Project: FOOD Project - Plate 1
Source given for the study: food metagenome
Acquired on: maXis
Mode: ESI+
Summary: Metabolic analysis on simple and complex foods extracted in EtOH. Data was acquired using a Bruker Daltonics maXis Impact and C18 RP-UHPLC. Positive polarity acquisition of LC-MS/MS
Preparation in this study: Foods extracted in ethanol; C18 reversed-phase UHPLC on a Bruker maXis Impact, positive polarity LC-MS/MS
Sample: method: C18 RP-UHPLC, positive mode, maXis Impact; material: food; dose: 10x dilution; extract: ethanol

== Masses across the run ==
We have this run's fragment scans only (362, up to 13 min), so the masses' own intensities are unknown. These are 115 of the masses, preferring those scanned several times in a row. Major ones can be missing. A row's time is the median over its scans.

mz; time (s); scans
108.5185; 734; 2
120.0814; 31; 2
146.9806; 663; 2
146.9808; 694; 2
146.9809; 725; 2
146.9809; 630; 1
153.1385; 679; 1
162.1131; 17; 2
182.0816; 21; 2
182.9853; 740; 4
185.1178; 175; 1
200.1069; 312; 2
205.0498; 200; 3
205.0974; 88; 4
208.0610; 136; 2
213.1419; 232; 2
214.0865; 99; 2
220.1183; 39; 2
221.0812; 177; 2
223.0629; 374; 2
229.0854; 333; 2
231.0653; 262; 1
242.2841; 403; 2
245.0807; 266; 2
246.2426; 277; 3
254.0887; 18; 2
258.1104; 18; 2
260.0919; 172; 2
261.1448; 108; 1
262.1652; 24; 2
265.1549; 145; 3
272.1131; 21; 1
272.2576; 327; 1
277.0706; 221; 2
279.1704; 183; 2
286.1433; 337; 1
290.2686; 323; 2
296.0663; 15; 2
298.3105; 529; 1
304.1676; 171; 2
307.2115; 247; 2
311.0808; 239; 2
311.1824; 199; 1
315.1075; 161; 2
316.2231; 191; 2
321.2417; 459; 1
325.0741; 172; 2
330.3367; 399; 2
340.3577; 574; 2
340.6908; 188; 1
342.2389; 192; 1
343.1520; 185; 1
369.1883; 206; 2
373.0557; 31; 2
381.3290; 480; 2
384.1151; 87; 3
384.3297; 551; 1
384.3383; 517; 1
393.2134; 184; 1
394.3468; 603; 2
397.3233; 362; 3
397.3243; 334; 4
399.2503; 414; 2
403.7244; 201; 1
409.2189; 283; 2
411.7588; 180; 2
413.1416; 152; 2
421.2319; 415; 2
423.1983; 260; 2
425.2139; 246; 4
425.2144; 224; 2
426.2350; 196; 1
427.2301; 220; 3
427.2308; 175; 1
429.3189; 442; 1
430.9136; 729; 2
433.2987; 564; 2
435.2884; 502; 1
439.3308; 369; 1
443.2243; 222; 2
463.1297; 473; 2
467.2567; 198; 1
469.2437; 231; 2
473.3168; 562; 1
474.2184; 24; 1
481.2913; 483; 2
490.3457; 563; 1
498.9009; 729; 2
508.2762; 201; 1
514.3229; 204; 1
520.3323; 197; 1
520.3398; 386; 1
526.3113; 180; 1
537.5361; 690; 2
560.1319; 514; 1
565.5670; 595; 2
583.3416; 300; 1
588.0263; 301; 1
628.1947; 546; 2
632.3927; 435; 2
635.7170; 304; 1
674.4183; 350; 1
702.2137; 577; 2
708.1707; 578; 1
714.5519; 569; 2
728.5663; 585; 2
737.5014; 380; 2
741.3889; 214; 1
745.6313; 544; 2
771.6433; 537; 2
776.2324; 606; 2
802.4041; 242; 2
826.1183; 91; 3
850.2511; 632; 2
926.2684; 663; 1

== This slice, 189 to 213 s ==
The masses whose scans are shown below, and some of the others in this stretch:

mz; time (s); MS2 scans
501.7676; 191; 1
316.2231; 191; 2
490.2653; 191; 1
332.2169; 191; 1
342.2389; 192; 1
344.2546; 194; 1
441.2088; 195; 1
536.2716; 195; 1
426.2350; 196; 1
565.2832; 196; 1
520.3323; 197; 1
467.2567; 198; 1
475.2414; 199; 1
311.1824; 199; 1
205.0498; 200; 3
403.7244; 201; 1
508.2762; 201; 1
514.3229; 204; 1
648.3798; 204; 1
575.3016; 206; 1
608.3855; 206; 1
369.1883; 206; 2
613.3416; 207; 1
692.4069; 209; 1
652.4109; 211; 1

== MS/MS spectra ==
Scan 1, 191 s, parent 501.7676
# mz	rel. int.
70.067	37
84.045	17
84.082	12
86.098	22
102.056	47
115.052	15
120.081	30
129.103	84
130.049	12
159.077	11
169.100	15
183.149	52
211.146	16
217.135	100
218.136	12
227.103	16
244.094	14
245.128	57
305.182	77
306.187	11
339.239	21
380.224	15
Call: Fragments with one fitting formula: 120.081 C8H10N+, 102.056 C4H8NO2+, 86.098 C5H12N+, 84.082 C5H10N+, 84.045 C4H6NO+. Commonly read as 120.081 (phenylalanine immonium), 86.098 (leucine or isoleucine immonium), 84.045 (glutamate or glutamine fragment), though other structures fit.

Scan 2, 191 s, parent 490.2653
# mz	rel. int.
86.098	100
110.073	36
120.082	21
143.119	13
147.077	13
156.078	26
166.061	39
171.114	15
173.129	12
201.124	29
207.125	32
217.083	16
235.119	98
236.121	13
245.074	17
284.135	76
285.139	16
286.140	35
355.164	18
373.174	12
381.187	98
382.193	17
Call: Fragments with one fitting formula: 147.077 C5H11N2O3+, 120.082 C8H10N+, 86.098 C5H12N+. Commonly read as 120.082 (phenylalanine immonium), 86.098 (leucine or isoleucine immonium), though other structures fit.

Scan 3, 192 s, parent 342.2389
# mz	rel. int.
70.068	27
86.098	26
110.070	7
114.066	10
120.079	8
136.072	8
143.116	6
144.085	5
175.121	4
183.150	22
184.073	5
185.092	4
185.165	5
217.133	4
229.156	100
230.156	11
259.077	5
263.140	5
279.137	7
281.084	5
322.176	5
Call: [M+H]+ of C17H31N3O4: diprotin A, CCC(C)C(N)C(=O)N1CCCC1C(=O)NC(C(=O)O)C(C)CC, or an isomer much like it. Likely class: Carboxylic acids and derivatives.
Fragment ions: 86.098: C5H12N+; 114.066: C4H8N3O+; 136.072: C3H10N3O3+; 183.150: C10H19N2O+; 185.092: C8H13N2O3+; 185.165: C10H21N2O+; 229.156: C11H21N2O3+
Chance of each structure for C17H31N3O4 [M+H]+: diprotin A, CCC(C)C(N)C(=O)N1CCCC1C(=O)NC(C(=O)O)C(C)CC 14%; Leu-Pro-Ile, CCC(C)C(NC(=O)C1CCCN1C(=O)C(N)CC(C)C)C(=O)O 4%; Ile-Pro-Leu, CCC(C)C(N)C(=O)N1CCCC1C(=O)NC(CC(C)C)C(=O)O 4%; something else 78%

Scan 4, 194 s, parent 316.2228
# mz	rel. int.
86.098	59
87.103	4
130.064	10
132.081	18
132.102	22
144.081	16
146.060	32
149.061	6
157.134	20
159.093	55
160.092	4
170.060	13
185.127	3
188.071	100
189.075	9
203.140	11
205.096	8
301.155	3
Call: Likely formula C15H29N3O4 ([M+H]+, ion C15H30N3O4+).
Fragment ions: 86.098: C5H12N+; 130.064: C9H8N+; 132.081: C9H10N+; 132.102: C6H14NO2+; 144.081: C10H10N+; 146.060: C9H8NO+; 149.061: C9H9O2+; 157.134: C8H17N2O+; 159.093: C10H11N2+; 170.060: C11H8NO+; 203.140: C9H19N2O3+
Chance of each structure for C15H29N3O4 [M+H]+: Leu-Ala-Leu, CC(C)CC(N)C(=O)NC(C)C(=O)NC(CC(C)C)C(=O)O 13%; Leu-Ala-Ile, CCC(C)C(NC(=O)C(C)NC(=O)C(N)CC(C)C)C(=O)O 4%; Ile-Ala-Leu, CCC(C)C(N)C(=O)NC(C)C(=O)NC(CC(C)C)C(=O)O 4%; Ile-Ala-Ile, CCC(C)C(N)C(=O)NC(C)C(=O)NC(C(=O)O)C(C)CC 3%; something else 76%

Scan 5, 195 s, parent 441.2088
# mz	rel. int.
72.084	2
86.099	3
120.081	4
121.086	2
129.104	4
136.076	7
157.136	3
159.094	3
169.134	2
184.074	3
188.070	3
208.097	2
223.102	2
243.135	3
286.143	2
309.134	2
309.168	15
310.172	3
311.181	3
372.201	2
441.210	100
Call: Mass differences fit C5H8O4 to 309.168. Fragments with one fitting formula: 129.104 C6H13N2O+, 120.081 C8H10N+. Commonly read as 120.081 (phenylalanine immonium), though other structures fit.

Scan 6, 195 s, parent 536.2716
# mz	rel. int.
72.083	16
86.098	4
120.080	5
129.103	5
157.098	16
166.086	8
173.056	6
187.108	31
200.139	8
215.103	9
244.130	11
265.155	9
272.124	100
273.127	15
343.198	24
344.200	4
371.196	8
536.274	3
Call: Likely formula C25H37N5O8 ([M+H]+, ion C25H38N5O8+). Likely class: Polypeptides.
Fragment ions: 120.080: C8H10N+; 129.103: C6H13N2O+; 157.098: C7H13N2O2+; 166.086: C9H12NO2+; 173.056: C6H9N2O4+; 187.108: C8H15N2O3+; 200.139: C9H18N3O2+; 215.103: C9H15N2O4+; 244.130: C10H18N3O4+; 265.155: C14H21N2O3+; 272.124: C11H18N3O5+; 343.198: C15H27N4O5+; 536.274: precursor
Chance of each structure for C25H37N5O8 [M+H]+: CC(C)C(N)C(=O)NCC(=O)NC(CC(=O)O)C(=O)NC(C(=O)NC(Cc1ccccc1)C(=O)O)C(C)C (in silico) 16%; something else 84%

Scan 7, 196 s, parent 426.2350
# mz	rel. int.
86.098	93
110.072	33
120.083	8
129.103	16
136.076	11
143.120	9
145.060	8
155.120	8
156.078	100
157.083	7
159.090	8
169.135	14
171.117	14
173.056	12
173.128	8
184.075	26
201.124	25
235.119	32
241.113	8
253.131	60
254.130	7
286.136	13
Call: Fragments with one fitting formula: 169.135 C9H17N2O+, 155.120 C8H15N2O+, 145.060 C5H9N2O3+.

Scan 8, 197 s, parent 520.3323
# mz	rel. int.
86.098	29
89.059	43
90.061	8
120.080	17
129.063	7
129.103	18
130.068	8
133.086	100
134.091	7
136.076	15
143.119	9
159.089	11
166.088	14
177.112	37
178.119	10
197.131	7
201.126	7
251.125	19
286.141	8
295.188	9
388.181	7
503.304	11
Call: Ion formula C22H50NO12+; adduct and structure open.
Fragment ions: 89.059: C4H9O2+; 133.086: C6H13O3+; 166.088: C9H12NO2+; 177.112: C8H17O4+; 503.304: C22H47O12+

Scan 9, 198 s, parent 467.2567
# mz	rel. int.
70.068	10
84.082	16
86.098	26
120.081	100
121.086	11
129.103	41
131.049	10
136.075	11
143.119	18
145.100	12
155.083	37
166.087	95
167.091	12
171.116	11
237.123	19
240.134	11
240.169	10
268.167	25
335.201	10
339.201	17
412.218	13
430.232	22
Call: Fragments with one fitting formula: 143.119 C7H15N2O+, 120.081 C8H10N+, 86.098 C5H12N+. Commonly read as 120.081 (phenylalanine immonium), 86.098 (leucine or isoleucine immonium), though other structures fit.

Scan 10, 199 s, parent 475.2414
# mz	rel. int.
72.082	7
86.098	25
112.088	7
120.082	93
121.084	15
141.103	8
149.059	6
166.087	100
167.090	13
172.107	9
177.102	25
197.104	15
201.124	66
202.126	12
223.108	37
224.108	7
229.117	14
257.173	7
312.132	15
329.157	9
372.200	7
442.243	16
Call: Fragments with one fitting formula: 120.082 C8H10N+, 86.098 C5H12N+, 72.082 C4H10N+. Commonly read as 120.082 (phenylalanine immonium), 86.098 (leucine or isoleucine immonium), though other structures fit.

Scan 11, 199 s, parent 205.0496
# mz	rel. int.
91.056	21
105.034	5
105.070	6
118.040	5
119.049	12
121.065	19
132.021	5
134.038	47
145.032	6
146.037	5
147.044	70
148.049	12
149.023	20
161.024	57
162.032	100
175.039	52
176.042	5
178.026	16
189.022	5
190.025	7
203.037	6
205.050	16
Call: Likely formula C11H8O4 ([M+H]+, ion C11H9O4+).
Fragment ions: 105.034: C7H5O+; 105.070: C8H9+; 119.049: C8H7O+; 121.065: C8H9O+; 147.044: C9H7O2+; 149.023: C8H5O3+; 161.024: C9H5O3+; 175.039: C10H7O3+; 205.050: precursor

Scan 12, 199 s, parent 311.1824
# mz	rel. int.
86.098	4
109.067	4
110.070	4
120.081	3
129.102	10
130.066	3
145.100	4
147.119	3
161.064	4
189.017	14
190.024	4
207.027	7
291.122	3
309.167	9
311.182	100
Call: Fragments with one fitting formula: 120.081 C8H10N+, 86.098 C5H12N+. Commonly read as 120.081 (phenylalanine immonium), 86.098 (leucine or isoleucine immonium), though other structures fit.

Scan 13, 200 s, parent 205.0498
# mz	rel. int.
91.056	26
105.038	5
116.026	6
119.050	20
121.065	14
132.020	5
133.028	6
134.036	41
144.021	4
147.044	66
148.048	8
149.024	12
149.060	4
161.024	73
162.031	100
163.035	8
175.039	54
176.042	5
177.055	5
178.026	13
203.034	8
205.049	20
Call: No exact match. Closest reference: 6-Formyl-2,3-dimethoxybenzoic acid, COc1ccc(C=O)c(C(=O)O)c1OC ([M+H-H2O]+ 193.0495), shifted by +12.0000 (+C). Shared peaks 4, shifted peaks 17. That gives C11H9O4+. The link is tentative.
Fragment ions: 91.056: C7H7+; 119.050: C8H7O+; 121.065: C8H9O+; 133.028: C8H5O2+; 147.044: C9H7O2+; 149.024: C8H5O3+; 161.024: C9H5O3+; 175.039: C10H7O3+; 177.055: C10H9O3+; 205.049: precursor

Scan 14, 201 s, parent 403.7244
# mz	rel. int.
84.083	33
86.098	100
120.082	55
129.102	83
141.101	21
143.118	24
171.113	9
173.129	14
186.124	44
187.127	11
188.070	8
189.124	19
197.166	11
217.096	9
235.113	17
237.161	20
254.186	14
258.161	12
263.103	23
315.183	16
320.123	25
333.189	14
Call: Fragments with one fitting formula: 120.082 C8H10N+, 86.098 C5H12N+. Commonly read as 120.082 (phenylalanine immonium), 86.098 (leucine or isoleucine immonium), though other structures fit.

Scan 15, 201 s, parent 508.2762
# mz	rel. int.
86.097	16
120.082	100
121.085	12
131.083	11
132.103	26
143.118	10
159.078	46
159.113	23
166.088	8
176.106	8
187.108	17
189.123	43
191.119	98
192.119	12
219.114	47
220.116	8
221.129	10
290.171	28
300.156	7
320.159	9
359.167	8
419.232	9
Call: Likely formula C24H37N5O7 ([M+H]+, ion C24H38N5O7+). Likely class: Polypeptides.
Fragment ions: 86.097: C5H12N+; 120.082: C8H10N+; 131.083: C5H11N2O2+; 132.103: C6H14NO2+; 143.118: C7H15N2O+; 159.078: C6H11N2O3+; 159.113: C7H15N2O2+; 166.088: C9H12NO2+; 187.108: C8H15N2O3+; 189.123: C8H17N2O3+; 191.119: C11H15N2O+; 219.114: C12H15N2O2+; 221.129: C12H17N2O2+; 290.171: C12H24N3O5+; 300.156: C13H22N3O5+; 419.232: C21H31N4O5+

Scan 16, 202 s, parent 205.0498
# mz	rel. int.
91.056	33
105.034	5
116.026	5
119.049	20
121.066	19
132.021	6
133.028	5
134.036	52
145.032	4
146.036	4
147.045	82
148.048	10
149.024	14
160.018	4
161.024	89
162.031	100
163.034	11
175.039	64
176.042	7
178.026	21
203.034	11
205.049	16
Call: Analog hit: 6-Formyl-2,3-dimethoxybenzoic acid | COc1ccc(C=O)c(C(=O)O)c1OC | [M+H-H2O]+ | delta +12.0000 | +C. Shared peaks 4, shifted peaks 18. That gives C11H9O4+. Treat the relationship as a lead only.
Fragment ions: 91.056: C7H7+; 105.034: C7H5O+; 119.049: C8H7O+; 121.066: C8H9O+; 133.028: C8H5O2+; 147.045: C9H7O2+; 149.024: C8H5O3+; 161.024: C9H5O3+; 175.039: C10H7O3+; 205.049: precursor

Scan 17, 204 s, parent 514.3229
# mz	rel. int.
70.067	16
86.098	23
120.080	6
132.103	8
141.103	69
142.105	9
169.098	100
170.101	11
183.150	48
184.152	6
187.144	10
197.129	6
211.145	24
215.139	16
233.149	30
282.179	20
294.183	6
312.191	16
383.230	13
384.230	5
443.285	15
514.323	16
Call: Likely formula C24H43N5O7 ([M+H]+, ion C24H44N5O7+). Likely class: Polypeptides.
Fragment ions: 86.098: C5H12N+; 120.080: C8H10N+; 132.103: C6H14NO2+; 141.103: C7H13N2O+; 169.098: C8H13N2O2+; 183.150: C10H19N2O+; 187.144: C9H19N2O2+; 197.129: C10H17N2O2+; 211.145: C11H19N2O2+; 215.139: C10H19N2O3+; 233.149: C10H21N2O4+; 282.179: C9H24N5O5+; 294.183: C15H24N3O3+; 312.191: C15H26N3O4+; 383.230: C18H31N4O5+; 384.230: C22H30N3O3+; 443.285: C21H39N4O6+; 514.323: precursor

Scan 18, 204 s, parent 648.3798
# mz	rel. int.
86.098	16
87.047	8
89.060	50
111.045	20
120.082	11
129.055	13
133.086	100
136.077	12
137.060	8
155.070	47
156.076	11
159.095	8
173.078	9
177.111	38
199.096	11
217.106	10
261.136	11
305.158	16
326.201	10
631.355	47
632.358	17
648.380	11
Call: Likely formula C28H54O15 ([M+NH4]+, ion C28H58NO15+).
Fragment ions: 89.060: C4H9O2+; 111.045: C6H7O2+; 129.055: C6H9O3+; 133.086: C6H13O3+; 137.060: C8H9O2+; 155.070: C8H11O3+; 199.096: C10H15O4+; 217.106: C10H17O5+; 305.158: C14H25O7+; 631.355: C28H55O15+; 648.380: precursor
Chance of each structure for C28H54O15 [M+NH4]+: OCCOCCOCCOCCOCCOCCOC1COC2C(OCCOCCOCCOCCOCCO)COC12 (in silico) 8%; O=C(O)CCCCC(=O)OCCOCCOCCOCCOCCOCCOCCOCCOCCOCCOCCO 5%; something else 87%

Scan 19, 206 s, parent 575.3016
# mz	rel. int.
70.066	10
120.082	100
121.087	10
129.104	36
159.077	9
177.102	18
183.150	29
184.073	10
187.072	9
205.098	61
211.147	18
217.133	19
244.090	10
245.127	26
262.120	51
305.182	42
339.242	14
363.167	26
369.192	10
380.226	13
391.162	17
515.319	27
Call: Fragments with one fitting formula: 129.104 C6H13N2O+, 120.082 C8H10N+, 70.066 C4H8N+. Commonly read as 120.082 (phenylalanine immonium), though other structures fit.

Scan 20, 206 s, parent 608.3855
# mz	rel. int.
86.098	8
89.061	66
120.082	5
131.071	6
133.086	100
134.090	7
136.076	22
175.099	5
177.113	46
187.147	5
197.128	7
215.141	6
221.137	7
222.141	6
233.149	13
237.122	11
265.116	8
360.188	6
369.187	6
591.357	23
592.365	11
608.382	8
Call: Ion formula C26H58NO14+; adduct and structure open. Likely class: Organooxygen compounds.
Fragment ions: 89.061: C4H9O2+; 131.071: C6H11O3+; 133.086: C6H13O3+; 177.113: C8H17O4+; 360.188: C13H30NO10+; 591.357: C26H55O14+; 608.382: precursor

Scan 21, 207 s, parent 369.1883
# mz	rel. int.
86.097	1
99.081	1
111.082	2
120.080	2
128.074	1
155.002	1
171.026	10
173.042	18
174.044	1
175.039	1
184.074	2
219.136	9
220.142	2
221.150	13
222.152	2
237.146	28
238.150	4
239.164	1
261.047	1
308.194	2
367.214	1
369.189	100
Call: Likely formula C17H30O7 ([M+Na]+, ion C17H30NaO7+).
Fragment ions: 99.081: C6H11O+; 111.082: C7H11O+; 171.026: C5H8NaO5+; 173.042: C5H10NaO5+; 219.136: C12H20NaO2+; 237.146: C12H22NaO3+; 369.189: precursor

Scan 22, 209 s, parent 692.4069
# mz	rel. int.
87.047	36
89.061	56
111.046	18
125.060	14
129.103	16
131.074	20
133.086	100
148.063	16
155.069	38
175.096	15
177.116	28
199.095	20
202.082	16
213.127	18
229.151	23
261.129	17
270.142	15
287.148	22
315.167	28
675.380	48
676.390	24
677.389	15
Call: Ion formula C30H62NO16+; adduct and structure open. This scan alone may not settle the call.
Fragment ions: 89.061: C4H9O2+; 125.060: C7H9O2+; 133.086: C6H13O3+; 175.096: C8H15O4+; 213.127: C15H17O+; 261.129: C19H17O+; 287.148: C14H23O6+; 315.167: C12H27O9+; 675.380: C30H59O16+

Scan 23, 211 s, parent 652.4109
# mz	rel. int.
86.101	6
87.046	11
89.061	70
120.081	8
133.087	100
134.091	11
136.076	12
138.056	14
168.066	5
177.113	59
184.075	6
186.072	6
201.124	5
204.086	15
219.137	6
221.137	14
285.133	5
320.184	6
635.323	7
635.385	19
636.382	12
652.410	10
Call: [M+NH4]+ of C28H58O15, probably HO-PEG14-OH, OCCOCCOCCOCCOCCOCCOCCOCCOCCOCCOCCOCCOCCOCCO. Likely class: Organooxygen compounds.
Fragment ions: 89.061: C4H9O2+ from *CCOCCO; 133.087: C6H13O3+ from *CCOCCOCCO; 168.066: C8H10NO3+; 177.113: C8H17O4+ from *CCOCCOCCOCCO; 184.075: C12H10NO+; 204.086: C8H14NO5+; 285.133: C14H21O6+; 635.385: C28H59O15+; 636.382: C27H58NO15+; 652.410: precursor
Chance of each structure for C28H58O15 [M+NH4]+: HO-PEG14-OH, OCCOCCOCCOCCOCCOCCOCCOCCOCCOCCOCCOCCOCCOCCO 82%; something else 18%

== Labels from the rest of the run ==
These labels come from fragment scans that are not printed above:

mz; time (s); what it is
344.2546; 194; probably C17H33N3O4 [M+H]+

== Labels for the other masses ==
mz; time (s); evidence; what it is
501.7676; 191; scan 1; unknown
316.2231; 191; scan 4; probably C15H29N3O4 [M+H]+
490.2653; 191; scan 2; unknown
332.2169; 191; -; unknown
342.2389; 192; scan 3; diprotin A or an isomer, C17H31N3O4 [M+H]+
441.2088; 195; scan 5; unknown
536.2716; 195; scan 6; probably C25H37N5O8 [M+H]+
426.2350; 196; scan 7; unknown
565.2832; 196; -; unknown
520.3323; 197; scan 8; C22H50NO12+
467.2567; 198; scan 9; unknown
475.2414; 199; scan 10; unknown
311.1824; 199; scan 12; unknown
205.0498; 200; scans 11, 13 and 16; probably C11H8O4 [M+H]+
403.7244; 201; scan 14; unknown
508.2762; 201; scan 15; probably C24H37N5O7 [M+H]+
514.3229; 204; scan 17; probably C24H43N5O7 [M+H]+
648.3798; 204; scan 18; probably C28H54O15 [M+NH4]+
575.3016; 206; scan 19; unknown
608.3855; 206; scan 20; C26H58NO14+
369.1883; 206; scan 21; probably C17H30O7 [M+Na]+
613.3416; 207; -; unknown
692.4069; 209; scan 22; probably C30H62NO16+
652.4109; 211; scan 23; likely HO-PEG14-OH, C28H58O15 [M+NH4]+, usually a lab contaminant